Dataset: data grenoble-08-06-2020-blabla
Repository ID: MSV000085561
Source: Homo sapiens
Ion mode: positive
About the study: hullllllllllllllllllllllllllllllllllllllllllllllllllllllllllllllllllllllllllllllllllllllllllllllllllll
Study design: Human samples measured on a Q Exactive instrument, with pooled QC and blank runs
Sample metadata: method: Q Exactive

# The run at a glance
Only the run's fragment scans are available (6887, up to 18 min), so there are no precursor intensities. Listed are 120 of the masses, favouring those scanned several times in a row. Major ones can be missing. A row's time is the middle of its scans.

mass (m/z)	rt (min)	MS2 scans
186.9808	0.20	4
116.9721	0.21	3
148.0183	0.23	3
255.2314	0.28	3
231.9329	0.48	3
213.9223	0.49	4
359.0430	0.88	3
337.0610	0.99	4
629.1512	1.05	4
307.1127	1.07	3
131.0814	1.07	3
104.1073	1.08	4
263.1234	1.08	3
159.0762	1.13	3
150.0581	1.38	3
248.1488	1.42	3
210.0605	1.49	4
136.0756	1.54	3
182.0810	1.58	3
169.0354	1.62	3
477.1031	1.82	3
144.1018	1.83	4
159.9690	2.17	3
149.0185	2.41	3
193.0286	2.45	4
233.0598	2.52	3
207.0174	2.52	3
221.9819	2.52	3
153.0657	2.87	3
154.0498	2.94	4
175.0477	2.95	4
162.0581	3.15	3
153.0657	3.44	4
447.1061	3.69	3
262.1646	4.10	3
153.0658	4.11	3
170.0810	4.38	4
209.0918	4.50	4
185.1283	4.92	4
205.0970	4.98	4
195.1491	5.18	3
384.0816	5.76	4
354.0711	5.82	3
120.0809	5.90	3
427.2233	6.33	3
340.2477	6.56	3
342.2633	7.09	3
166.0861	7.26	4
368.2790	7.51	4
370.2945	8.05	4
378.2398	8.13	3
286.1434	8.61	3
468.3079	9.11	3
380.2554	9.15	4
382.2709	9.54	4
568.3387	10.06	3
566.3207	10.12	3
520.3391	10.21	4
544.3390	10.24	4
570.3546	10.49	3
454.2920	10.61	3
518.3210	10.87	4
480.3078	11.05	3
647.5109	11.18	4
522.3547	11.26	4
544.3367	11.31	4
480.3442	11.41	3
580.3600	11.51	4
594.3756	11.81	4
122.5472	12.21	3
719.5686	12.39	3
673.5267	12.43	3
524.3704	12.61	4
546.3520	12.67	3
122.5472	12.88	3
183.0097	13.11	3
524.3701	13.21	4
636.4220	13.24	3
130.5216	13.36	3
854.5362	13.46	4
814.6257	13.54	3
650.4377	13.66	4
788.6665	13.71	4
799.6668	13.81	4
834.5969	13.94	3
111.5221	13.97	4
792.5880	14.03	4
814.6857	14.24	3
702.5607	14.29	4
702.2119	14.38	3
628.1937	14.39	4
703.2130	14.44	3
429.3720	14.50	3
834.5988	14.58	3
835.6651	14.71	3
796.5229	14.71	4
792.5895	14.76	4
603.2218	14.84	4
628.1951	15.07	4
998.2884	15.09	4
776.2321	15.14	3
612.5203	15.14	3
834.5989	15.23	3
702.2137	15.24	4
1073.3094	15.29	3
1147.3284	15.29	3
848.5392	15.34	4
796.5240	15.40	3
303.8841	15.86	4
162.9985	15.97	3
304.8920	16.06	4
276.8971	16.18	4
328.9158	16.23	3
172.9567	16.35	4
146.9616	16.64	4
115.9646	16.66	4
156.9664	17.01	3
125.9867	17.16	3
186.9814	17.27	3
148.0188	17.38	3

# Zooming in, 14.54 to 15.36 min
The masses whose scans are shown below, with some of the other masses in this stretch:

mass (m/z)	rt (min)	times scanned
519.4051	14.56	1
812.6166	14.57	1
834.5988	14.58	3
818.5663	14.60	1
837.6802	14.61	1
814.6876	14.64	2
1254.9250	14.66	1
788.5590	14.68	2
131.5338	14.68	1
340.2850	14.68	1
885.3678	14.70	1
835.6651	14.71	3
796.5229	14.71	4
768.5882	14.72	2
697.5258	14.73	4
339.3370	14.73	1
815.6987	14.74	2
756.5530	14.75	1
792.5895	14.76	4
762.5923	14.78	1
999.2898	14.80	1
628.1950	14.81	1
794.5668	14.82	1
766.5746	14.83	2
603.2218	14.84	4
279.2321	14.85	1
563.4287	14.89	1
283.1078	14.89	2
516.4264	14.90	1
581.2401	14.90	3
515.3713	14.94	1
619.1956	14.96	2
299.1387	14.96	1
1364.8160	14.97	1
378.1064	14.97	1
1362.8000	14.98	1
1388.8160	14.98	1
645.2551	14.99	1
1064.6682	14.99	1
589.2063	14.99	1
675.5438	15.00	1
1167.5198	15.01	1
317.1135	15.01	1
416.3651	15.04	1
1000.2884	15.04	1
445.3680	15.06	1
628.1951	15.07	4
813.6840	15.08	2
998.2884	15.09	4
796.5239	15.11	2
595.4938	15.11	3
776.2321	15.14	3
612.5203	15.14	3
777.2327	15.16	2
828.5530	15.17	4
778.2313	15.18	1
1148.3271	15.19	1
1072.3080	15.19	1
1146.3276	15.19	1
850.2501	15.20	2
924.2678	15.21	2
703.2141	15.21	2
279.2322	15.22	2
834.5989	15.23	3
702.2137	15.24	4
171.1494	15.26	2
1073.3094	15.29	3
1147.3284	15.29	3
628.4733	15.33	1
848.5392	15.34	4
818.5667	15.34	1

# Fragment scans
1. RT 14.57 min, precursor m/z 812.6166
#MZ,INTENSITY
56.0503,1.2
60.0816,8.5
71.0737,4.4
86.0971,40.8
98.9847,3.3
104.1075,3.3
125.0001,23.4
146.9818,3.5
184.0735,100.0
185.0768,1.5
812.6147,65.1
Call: [M+H]+ of PC 38:3, C46H86NO8P.
Assigned peaks: 812.6147 = C46H87NO8P+ (precursor) | 184.0735 = C5H15NO4P+ | 125.0001 = C2H6O4P+ | 86.0971 = C5H12N+ | 60.0816 = C3H10N+

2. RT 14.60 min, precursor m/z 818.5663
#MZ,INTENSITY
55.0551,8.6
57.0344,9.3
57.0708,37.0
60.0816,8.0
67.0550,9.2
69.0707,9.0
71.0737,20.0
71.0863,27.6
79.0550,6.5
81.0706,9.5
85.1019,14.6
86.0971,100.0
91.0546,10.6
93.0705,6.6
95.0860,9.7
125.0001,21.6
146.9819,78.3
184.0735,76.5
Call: Tentative composition C45H82NNaO8P+.
Assigned peaks: 146.9819 = C2H5NaO4P+ | 95.0860 = C7H11+ | 93.0705 = C7H9+ | 91.0546 = C7H7+ | 86.0971 = C5H12N+ | 85.1019 = C6H13+ | 81.0706 = C6H9+ | 79.0550 = C6H7+ | 71.0863 = C5H11+ | 69.0707 = C5H9+ | 67.0550 = C5H7+ | 60.0816 = C3H10N+ | 57.0708 = C4H9+ | 57.0344 = C3H5O+ | 55.0551 = C4H7+

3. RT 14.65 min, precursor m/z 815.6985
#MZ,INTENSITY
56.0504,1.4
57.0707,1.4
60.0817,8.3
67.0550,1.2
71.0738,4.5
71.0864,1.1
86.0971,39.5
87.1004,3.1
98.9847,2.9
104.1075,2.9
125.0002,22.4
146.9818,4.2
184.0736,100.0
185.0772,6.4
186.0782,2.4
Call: [M+H]+ of SM 42:1;O2, C47H95N2O6P.
Assigned peaks: 184.0736 = C5H15NO4P+ | 125.0002 = C2H6O4P+ | 86.0971 = C5H12N+ | 60.0817 = C3H10N+

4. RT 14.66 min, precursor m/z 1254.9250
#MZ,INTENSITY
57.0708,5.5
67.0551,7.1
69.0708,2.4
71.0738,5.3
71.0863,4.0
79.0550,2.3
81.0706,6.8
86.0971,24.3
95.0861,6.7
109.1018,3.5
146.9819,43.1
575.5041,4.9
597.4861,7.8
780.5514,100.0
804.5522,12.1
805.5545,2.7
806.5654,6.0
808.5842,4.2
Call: No annotation.

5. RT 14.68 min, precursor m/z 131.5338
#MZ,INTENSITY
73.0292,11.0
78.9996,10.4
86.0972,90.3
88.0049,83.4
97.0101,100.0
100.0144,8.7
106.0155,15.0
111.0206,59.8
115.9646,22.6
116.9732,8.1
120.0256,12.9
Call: Not annotated.

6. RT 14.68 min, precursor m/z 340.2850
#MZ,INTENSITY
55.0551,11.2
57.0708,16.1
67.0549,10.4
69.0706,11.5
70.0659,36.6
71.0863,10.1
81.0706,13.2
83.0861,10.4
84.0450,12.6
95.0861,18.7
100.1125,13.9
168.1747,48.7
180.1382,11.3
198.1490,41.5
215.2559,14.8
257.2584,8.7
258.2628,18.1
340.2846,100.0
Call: Ion formula C20H38NO3+; adduct and structure open.
Assigned peaks: 340.2846 = C20H38NO3+ (precursor) | 198.1490 = C11H20NO2+ | 180.1382 = C11H18NO+ | 168.1747 = C11H22N+ | 100.1125 = C6H14N+ | 95.0861 = C7H11+ | 84.0450 = C4H6NO+ | 83.0861 = C6H11+ | 81.0706 = C6H9+ | 71.0863 = C5H11+ | 70.0659 = C4H8N+ | 69.0706 = C5H9+ | 67.0549 = C5H7+ | 57.0708 = C4H9+ | 55.0551 = C4H7+

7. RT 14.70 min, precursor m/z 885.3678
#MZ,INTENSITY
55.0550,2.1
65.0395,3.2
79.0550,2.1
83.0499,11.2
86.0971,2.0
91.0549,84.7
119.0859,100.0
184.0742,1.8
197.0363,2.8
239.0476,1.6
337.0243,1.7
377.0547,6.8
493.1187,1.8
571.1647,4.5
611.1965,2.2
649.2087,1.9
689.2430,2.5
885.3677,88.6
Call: Unknown.

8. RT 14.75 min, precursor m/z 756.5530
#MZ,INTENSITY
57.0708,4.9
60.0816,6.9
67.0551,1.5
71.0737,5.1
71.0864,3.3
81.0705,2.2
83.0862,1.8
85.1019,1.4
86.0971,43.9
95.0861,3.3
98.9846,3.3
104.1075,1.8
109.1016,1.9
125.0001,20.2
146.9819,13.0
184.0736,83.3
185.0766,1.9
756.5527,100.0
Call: [M+H]+ of PC 34:3, C42H78NO8P.
Assigned peaks: 756.5527 = C42H79NO8P+ (precursor) | 184.0736 = C5H15NO4P+ | 125.0001 = C2H6O4P+ | 86.0971 = C5H12N+ | 60.0816 = C3H10N+ | 57.0708 = C4H9+

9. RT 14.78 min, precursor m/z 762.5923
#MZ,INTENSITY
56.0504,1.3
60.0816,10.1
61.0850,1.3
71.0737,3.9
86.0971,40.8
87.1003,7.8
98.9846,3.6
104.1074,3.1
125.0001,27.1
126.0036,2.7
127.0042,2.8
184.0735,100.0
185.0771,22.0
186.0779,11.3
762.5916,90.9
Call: Tentative composition C42H83NO8P+. The selected precursor is its M+2 isotope peak.

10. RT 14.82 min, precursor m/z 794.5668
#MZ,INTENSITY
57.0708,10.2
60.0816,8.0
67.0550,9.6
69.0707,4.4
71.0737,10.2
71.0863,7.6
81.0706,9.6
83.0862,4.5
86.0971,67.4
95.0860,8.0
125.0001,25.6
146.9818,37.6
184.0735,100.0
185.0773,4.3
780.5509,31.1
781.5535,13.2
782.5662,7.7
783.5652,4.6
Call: Tentative composition C43H82NNaO8P+. Likely class: Glycerophospholipids.
Assigned peaks: 780.5509 = C42H80NNaO8P+ (CH2 lost) | 146.9818 = C2H5NaO4P+ | 95.0860 = C7H11+ | 86.0971 = C5H12N+ | 83.0862 = C6H11+ | 81.0706 = C6H9+ | 71.0863 = C5H11+ | 69.0707 = C5H9+ | 67.0550 = C5H7+ | 60.0816 = C3H10N+ | 57.0708 = C4H9+

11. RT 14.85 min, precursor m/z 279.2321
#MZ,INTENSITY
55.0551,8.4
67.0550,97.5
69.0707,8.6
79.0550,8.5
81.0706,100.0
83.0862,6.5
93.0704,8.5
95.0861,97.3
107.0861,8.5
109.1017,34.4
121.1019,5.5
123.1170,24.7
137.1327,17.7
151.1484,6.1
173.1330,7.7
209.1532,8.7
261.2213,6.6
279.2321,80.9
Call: Ion formula C18H31O2+; adduct and structure open.
Assigned peaks: 279.2321 = C18H31O2+ (precursor) | 261.2213 = C18H29O+ (H2O lost) | 209.1532 = C13H21O2+ (C5H10 lost) | 151.1484 = C11H19+ | 137.1327 = C10H17+ | 123.1170 = C9H15+ | 121.1019 = C9H13+ | 109.1017 = C8H13+ | 107.0861 = C8H11+ | 95.0861 = C7H11+ | 93.0704 = C7H9+ | 83.0862 = C6H11+ | 81.0706 = C6H9+ | 79.0550 = C6H7+ | 69.0707 = C5H9+ | 67.0550 = C5H7+ | 55.0551 = C4H7+

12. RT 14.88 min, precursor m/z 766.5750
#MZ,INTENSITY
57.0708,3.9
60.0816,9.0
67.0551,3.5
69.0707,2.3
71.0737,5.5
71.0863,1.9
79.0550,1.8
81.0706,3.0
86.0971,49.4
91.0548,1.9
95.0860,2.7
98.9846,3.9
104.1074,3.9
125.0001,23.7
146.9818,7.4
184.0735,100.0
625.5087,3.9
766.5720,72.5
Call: Ion formula C44H81NO7P+; adduct and structure open.
Assigned peaks: 766.5720 = C44H81NO7P+ (precursor) | 184.0735 = C5H15NO4P+ | 125.0001 = C2H6O4P+ | 86.0971 = C5H12N+ | 60.0816 = C3H10N+

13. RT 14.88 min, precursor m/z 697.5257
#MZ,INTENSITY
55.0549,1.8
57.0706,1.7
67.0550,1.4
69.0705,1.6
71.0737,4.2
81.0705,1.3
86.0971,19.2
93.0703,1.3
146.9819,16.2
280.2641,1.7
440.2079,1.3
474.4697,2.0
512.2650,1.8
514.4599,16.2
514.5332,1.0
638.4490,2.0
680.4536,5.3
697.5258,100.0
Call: Probably SM 32:1;O2, C37H75N2O6P, as [M+Na]+.
Assigned peaks: 697.5258 = C37H75N2NaO6P+ (precursor) | 514.5332 = C34H69NNa+ | 514.4599 = C32H61NNaO2+ | 474.4697 = C32H60NO+ | 280.2641 = C18H34NO+ | 146.9819 = C2H5NaO4P+ | 93.0703 = C7H9+ | 86.0971 = C5H12N+ | 81.0705 = C6H9+ | 69.0705 = C5H9+ | 67.0550 = C5H7+ | 57.0706 = C4H9+ | 55.0549 = C4H7+

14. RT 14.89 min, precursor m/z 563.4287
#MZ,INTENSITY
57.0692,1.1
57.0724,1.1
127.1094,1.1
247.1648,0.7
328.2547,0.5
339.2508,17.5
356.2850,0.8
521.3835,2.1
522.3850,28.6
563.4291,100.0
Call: Tentative composition C32H60NaO6+. This ion alone may not settle the call.

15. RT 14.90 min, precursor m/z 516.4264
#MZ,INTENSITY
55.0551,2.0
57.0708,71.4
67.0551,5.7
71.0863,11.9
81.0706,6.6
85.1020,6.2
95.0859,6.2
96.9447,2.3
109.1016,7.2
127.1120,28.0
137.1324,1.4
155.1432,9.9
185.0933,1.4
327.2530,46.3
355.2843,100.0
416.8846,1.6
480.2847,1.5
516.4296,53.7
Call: Ion C29H58NO6+, likely [M+NH4]+ of C29H54O6; structure open.
Assigned peaks: 516.4296 = C29H58NO6+ (precursor) | 355.2843 = C21H39O4+ | 327.2530 = C19H35O4+ | 155.1432 = C10H19O+ | 127.1120 = C8H15O+ | 109.1016 = C8H13+ | 95.0859 = C7H11+ | 85.1020 = C6H13+ | 81.0706 = C6H9+ | 71.0863 = C5H11+ | 67.0551 = C5H7+ | 57.0708 = C4H9+

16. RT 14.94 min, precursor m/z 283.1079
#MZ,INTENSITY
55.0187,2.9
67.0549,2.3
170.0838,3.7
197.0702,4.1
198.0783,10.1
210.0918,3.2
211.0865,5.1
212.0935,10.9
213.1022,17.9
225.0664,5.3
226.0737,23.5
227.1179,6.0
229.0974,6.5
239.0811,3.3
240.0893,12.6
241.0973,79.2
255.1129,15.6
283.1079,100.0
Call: Ion formula C16H15N2O3+; adduct and structure open.
Assigned peaks: 283.1079 = C16H15N2O3+ (precursor) | 255.1129 = C15H15N2O2+ (CO lost) | 241.0973 = C14H13N2O2+ (C2H2O lost) | 240.0893 = C14H12N2O2+• | 239.0811 = C14H11N2O2+ (C2H4O lost) | 229.0974 = C13H13N2O2+ (C3H2O lost) | 227.1179 = C14H15N2O+ (C2O2 lost) | 226.0737 = C13H10N2O2+• | 225.0664 = C13H9N2O2+ (C3H6O lost) | 213.1022 = C13H13N2O+ (C3H2O2 lost) | 211.0865 = C13H11N2O+ (C3H4O2 lost) | 210.0918 = C14H12NO+ (C2H3NO2 lost) | 198.0783 = C12H10N2O+•

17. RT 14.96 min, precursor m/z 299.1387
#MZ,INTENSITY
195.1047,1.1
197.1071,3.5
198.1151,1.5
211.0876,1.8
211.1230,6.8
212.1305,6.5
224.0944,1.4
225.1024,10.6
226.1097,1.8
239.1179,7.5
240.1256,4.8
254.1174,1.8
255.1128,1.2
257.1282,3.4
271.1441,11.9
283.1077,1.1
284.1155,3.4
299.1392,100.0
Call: Ion formula C17H19N2O3+; adduct and structure open.
Assigned peaks: 299.1392 = C17H19N2O3+ (precursor) | 284.1155 = C16H16N2O3+• | 283.1077 = C16H15N2O3+ (CH4 lost) | 271.1441 = C16H19N2O2+ (CO lost) | 257.1282 = C15H17N2O2+ (C2H2O lost) | 255.1128 = C15H15N2O2+ (C2H4O lost) | 254.1174 = C16H16NO2+ (CH3NO lost) | 240.1256 = C15H16N2O+• | 239.1179 = C15H15N2O+ (C2H4O2 lost) | 226.1097 = C14H14N2O+• | 225.1024 = C14H13N2O+ (C3H6O2 lost) | 224.0944 = C14H12N2O+• | 212.1305 = C14H16N2+• | 211.1230 = C14H15N2+ (C3H4O3 lost) | 211.0876 = C13H11N2O+ (C4H8O2 lost) | 198.1151 = C13H14N2+• | 197.1071 = C13H13N2+

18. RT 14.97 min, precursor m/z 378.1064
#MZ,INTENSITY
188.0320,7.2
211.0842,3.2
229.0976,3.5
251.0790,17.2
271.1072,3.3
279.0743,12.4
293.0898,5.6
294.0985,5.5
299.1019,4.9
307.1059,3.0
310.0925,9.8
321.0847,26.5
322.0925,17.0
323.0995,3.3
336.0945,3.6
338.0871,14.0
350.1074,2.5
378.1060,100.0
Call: Not annotated.

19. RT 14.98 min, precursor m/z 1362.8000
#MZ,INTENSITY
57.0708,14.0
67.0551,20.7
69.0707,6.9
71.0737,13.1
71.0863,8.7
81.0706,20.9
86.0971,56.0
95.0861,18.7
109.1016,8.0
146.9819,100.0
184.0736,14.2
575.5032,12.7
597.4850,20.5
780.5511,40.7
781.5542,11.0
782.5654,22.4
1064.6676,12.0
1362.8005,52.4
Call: No annotation.

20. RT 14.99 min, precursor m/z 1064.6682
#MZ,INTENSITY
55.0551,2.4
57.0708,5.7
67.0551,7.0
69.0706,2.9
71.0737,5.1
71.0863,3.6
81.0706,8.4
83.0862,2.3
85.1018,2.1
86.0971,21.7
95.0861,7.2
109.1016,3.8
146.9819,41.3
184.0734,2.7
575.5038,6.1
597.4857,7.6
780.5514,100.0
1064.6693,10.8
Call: No annotation.

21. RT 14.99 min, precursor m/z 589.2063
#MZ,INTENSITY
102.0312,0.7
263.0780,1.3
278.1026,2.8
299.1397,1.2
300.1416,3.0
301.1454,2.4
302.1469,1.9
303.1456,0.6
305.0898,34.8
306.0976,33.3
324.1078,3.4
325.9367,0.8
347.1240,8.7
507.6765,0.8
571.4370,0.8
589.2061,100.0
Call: Not annotated.

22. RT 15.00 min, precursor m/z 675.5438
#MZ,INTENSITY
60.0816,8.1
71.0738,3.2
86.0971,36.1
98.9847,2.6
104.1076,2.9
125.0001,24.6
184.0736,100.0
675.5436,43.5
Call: [M+H]+ of SM 32:1;O2, C37H75N2O6P (rule-based lipid annotation).
Assigned peaks: 675.5436 = C37H76N2O6P+ (precursor) | 184.0736 = C5H15NO4P+ | 125.0001 = C2H6O4P+ | 86.0971 = C5H12N+ | 60.0816 = C3H10N+

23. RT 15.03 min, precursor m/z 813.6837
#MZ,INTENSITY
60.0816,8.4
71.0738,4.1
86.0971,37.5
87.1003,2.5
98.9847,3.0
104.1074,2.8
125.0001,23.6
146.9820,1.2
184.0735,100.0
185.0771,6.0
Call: Level 3: SM 42:2;O2 | C47H93N2O6P | [M+H]+.
Assigned peaks: 184.0735 = C5H15NO4P+ | 125.0001 = C2H6O4P+ | 86.0971 = C5H12N+ | 60.0816 = C3H10N+

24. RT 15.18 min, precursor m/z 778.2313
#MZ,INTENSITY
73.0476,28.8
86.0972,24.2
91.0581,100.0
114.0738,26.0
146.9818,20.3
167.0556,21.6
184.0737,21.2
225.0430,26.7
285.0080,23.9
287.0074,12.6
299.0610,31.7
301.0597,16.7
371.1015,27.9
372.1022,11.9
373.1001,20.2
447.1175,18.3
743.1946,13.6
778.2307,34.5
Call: Likely siloxane background ion.

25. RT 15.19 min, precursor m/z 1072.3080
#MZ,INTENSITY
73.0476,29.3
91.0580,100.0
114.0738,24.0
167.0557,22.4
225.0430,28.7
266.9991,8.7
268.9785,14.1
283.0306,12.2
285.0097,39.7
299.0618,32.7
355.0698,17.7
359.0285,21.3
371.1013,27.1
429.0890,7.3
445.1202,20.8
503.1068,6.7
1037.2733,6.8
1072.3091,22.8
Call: Likely siloxane background ion.

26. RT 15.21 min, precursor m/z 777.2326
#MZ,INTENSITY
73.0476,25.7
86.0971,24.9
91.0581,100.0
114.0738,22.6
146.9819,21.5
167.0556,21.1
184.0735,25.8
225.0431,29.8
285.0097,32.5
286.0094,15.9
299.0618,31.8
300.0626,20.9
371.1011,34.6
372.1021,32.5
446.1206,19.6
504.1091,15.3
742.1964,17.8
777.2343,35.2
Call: Likely siloxane background ion.

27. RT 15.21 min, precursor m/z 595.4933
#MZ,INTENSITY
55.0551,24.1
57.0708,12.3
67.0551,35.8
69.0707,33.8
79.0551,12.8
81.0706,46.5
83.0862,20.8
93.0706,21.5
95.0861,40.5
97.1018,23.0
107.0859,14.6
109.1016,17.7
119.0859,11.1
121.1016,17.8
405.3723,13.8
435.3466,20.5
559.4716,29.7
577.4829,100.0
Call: Tentative composition C36H67O6+.
Assigned peaks: 577.4829 = C36H65O5+ (H2O lost) | 559.4716 = C36H63O4+ (2 H2O lost) | 435.3466 = C27H47O4+ | 405.3723 = C27H49O2+ | 121.1016 = C9H13+ | 119.0859 = C9H11+ | 109.1016 = C8H13+ | 107.0859 = C8H11+ | 97.1018 = C7H13+ | 95.0861 = C7H11+ | 93.0706 = C7H9+ | 83.0862 = C6H11+ | 81.0706 = C6H9+ | 79.0551 = C6H7+ | 69.0707 = C5H9+ | 67.0551 = C5H7+ | 57.0708 = C4H9+ | 55.0551 = C4H7+

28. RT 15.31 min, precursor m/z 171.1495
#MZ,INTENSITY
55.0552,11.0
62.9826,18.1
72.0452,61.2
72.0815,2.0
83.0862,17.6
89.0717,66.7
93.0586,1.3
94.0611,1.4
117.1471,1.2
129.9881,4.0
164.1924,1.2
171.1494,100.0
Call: [M+H]+ of C9H18N2O, probably 3-Cyclohexyl-1,1-dimethylurea, CN(C)C(=O)NC1CCCCC1.
Possible structures for C9H18N2O [M+H]+ (probability): 3-Cyclohexyl-1,1-dimethylurea, CN(C)C(=O)NC1CCCCC1: 0.72 | something else: 0.28
Assigned peaks: 171.1494 = C9H19N2O+ (precursor) | 89.0717 = C3H9N2O+ (C6H10 lost) | 83.0862 = C6H11+ (*C1CCCCC1) | 72.0452 = C3H6NO+ (C6H13N lost) | 55.0552 = C4H7+

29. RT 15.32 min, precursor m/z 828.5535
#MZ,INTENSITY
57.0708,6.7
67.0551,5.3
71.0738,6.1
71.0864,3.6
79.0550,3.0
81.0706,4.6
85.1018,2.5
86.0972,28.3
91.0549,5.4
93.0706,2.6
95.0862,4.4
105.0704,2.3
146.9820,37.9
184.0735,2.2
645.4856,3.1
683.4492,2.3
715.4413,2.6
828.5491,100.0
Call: Probably PC 38:6, C46H80NO8P, as [M+Na]+.
Assigned peaks: 828.5491 = C46H80NNaO8P+ (precursor) | 146.9820 = C2H5NaO4P+ | 105.0704 = C8H9+ | 95.0862 = C7H11+ | 93.0706 = C7H9+ | 91.0549 = C7H7+ | 86.0972 = C5H12N+ | 85.1018 = C6H13+ | 81.0706 = C6H9+ | 79.0550 = C6H7+ | 71.0864 = C5H11+ | 67.0551 = C5H7+ | 57.0708 = C4H9+

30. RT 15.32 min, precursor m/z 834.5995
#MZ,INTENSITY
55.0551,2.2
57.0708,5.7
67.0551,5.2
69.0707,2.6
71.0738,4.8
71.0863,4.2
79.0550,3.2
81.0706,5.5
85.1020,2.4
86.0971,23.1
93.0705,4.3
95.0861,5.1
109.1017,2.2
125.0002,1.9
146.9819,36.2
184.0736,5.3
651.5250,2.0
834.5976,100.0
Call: Ion C46H86NNaO8P+, likely [M+Na]+ of C46H86NO8P; structure open. Likely class: Glycerophospholipids.
Assigned peaks: 834.5976 = C46H86NNaO8P+ (precursor) | 146.9819 = C2H5NaO4P+ | 109.1017 = C8H13+ | 95.0861 = C7H11+ | 93.0705 = C7H9+ | 86.0971 = C5H12N+ | 85.1020 = C6H13+ | 81.0706 = C6H9+ | 79.0550 = C6H7+ | 71.0863 = C5H11+ | 69.0707 = C5H9+ | 67.0551 = C5H7+ | 57.0708 = C4H9+ | 55.0551 = C4H7+

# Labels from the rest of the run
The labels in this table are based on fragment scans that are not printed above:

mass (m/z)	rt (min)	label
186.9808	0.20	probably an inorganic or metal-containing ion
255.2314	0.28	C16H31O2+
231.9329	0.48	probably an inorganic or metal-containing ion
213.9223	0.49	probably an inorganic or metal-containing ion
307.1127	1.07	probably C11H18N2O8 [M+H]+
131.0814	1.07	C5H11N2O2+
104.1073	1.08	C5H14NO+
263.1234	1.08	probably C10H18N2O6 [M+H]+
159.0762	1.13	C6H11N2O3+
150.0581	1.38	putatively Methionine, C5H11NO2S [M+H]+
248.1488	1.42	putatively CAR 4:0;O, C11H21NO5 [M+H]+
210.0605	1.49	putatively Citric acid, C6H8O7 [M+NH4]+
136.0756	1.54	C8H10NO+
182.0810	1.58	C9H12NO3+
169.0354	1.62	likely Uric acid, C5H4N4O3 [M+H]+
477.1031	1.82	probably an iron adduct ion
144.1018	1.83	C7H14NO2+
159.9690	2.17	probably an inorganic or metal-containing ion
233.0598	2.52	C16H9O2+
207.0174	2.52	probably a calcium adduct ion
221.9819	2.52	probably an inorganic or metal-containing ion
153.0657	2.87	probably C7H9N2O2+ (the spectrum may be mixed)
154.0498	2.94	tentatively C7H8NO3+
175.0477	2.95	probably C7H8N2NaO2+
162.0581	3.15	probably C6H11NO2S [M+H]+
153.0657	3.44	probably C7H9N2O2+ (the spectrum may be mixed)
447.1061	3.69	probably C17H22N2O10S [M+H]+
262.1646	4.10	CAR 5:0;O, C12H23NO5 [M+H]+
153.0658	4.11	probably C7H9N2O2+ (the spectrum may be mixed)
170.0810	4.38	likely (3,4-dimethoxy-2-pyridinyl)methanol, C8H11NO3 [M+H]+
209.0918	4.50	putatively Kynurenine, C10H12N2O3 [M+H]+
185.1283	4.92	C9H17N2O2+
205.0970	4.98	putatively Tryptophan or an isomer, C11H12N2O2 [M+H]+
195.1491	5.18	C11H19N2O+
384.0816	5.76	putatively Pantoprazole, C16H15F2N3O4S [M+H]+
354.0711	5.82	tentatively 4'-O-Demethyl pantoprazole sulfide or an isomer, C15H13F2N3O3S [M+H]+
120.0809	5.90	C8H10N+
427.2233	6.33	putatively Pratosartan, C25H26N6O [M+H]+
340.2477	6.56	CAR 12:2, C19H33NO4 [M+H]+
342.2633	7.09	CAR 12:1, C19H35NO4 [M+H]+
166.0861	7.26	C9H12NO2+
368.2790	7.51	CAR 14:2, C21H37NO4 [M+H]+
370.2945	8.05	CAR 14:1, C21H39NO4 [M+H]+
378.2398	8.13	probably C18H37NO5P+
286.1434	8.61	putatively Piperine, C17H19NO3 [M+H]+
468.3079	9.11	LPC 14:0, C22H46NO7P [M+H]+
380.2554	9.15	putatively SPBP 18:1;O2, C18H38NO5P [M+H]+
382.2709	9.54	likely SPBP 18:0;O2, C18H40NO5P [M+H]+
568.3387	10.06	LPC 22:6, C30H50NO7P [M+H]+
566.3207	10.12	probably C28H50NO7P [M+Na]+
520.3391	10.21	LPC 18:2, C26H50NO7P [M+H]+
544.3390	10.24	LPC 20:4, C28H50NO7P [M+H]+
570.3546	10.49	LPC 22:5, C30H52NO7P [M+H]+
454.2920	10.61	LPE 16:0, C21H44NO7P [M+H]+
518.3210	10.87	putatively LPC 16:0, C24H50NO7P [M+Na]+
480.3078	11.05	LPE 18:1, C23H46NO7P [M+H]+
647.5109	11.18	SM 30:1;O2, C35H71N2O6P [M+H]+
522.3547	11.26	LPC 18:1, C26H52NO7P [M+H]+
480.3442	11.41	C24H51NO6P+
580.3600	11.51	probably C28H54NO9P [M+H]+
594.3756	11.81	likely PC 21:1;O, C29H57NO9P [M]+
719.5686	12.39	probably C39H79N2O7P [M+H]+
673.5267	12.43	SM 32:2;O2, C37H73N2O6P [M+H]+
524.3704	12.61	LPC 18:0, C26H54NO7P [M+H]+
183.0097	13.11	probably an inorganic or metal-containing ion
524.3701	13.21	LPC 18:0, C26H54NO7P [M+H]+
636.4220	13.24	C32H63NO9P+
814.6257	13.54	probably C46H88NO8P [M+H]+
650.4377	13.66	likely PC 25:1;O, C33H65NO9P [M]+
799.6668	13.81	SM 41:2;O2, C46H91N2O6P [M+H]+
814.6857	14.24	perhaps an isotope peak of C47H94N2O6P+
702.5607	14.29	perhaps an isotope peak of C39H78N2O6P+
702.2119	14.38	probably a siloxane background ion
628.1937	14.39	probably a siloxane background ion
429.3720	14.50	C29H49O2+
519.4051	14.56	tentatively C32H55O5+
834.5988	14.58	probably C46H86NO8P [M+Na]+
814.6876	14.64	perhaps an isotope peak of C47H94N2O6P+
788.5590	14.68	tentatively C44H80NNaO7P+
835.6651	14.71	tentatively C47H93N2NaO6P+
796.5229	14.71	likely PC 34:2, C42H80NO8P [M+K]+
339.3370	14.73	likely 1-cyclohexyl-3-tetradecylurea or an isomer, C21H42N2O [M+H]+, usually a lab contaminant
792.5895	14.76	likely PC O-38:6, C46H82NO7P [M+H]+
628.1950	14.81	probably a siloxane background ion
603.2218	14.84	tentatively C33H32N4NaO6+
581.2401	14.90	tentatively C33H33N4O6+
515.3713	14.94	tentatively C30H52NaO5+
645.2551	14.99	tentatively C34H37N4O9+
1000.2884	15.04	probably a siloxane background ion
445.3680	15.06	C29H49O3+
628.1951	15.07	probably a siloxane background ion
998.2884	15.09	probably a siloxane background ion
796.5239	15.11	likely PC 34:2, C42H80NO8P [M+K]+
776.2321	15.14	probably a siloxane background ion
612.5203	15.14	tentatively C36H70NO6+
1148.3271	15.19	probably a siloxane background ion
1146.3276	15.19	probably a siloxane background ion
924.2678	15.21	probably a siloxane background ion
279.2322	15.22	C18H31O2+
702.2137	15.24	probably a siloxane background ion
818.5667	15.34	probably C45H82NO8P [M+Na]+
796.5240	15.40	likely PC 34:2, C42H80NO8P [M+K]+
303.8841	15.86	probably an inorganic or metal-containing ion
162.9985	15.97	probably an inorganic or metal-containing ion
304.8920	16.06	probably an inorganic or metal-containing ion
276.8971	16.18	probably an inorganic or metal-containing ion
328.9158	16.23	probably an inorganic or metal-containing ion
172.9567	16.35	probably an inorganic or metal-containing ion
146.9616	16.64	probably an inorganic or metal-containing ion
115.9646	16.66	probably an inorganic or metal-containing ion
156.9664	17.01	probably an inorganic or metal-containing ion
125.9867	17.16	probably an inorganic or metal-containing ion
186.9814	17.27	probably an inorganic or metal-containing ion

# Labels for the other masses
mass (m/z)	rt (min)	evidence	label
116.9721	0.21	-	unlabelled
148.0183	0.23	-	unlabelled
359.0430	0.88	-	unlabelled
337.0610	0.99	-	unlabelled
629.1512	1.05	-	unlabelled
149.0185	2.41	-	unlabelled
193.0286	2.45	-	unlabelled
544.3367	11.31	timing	probably [M+Na]+ of the molecule that gives 522.3547 (LPC 18:1)
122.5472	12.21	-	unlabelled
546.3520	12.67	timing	probably [M+Na]+ of the molecule that gives 524.3704 (LPC 18:0)
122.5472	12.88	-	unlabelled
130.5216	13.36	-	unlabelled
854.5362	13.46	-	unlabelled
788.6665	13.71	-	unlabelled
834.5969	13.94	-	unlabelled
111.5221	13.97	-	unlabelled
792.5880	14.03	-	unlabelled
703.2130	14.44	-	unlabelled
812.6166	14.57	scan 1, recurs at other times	PC 38:3, C46H86NO8P [M+H]+ (perhaps background, or a peak's tail)
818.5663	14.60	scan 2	tentatively C45H82NNaO8P+
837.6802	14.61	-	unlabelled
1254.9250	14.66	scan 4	unlabelled
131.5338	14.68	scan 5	unlabelled
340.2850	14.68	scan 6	C20H38NO3+
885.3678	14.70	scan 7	unlabelled
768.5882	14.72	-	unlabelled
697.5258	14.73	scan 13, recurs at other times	likely SM 32:1;O2, C37H75N2O6P [M+Na]+ (perhaps background, or a peak's tail)
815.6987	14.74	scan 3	SM 42:1;O2, C47H95N2O6P [M+H]+
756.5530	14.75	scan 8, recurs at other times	PC 34:3, C42H78NO8P [M+H]+ (perhaps background, or a peak's tail)
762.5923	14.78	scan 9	perhaps an isotope peak of C42H83NO8P+
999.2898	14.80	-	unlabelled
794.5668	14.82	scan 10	tentatively C43H82NNaO8P+
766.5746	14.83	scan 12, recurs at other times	C44H81NO7P+ (perhaps background, or a peak's tail)
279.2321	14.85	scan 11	C18H31O2+
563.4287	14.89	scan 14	tentatively C32H60NaO6+
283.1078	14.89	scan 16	C16H15N2O3+
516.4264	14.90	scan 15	probably C29H54O6 [M+NH4]+
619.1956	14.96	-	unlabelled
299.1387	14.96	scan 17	C17H19N2O3+
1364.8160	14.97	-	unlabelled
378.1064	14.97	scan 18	unlabelled
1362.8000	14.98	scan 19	unlabelled
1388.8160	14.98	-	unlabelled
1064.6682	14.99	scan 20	unlabelled
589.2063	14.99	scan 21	unlabelled
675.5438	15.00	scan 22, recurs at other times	SM 32:1;O2, C37H75N2O6P [M+H]+ (perhaps background, or a peak's tail)
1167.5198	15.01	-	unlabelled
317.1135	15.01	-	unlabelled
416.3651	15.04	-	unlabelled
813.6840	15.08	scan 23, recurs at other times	SM 42:2;O2, C47H93N2O6P [M+H]+ (perhaps background, or a peak's tail)
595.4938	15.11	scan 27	tentatively C36H67O6+
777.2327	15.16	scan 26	probably a siloxane background ion
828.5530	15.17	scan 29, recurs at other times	likely PC 38:6, C46H80NO8P [M+Na]+ (perhaps background, or a peak's tail)
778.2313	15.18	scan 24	probably a siloxane background ion
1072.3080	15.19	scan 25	probably a siloxane background ion
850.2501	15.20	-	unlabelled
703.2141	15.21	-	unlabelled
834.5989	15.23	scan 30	probably C46H86NO8P [M+Na]+
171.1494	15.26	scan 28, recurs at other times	likely 3-Cyclohexyl-1,1-dimethylurea, C9H18N2O [M+H]+ (perhaps background, or a peak's tail)
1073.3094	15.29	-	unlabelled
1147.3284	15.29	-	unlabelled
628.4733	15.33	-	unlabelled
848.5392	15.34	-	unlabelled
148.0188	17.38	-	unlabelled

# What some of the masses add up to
- At 11.26 min, 2 masses probably come from one molecule, LPC 18:1 (C26H52NO7P): 522.3547 [M+H]+ and 544.3367 [M+Na]+.
- At 12.61 min, 2 masses probably come from one molecule, LPC 18:0 (C26H54NO7P): 524.3704 [M+H]+ and 546.3520 [M+Na]+.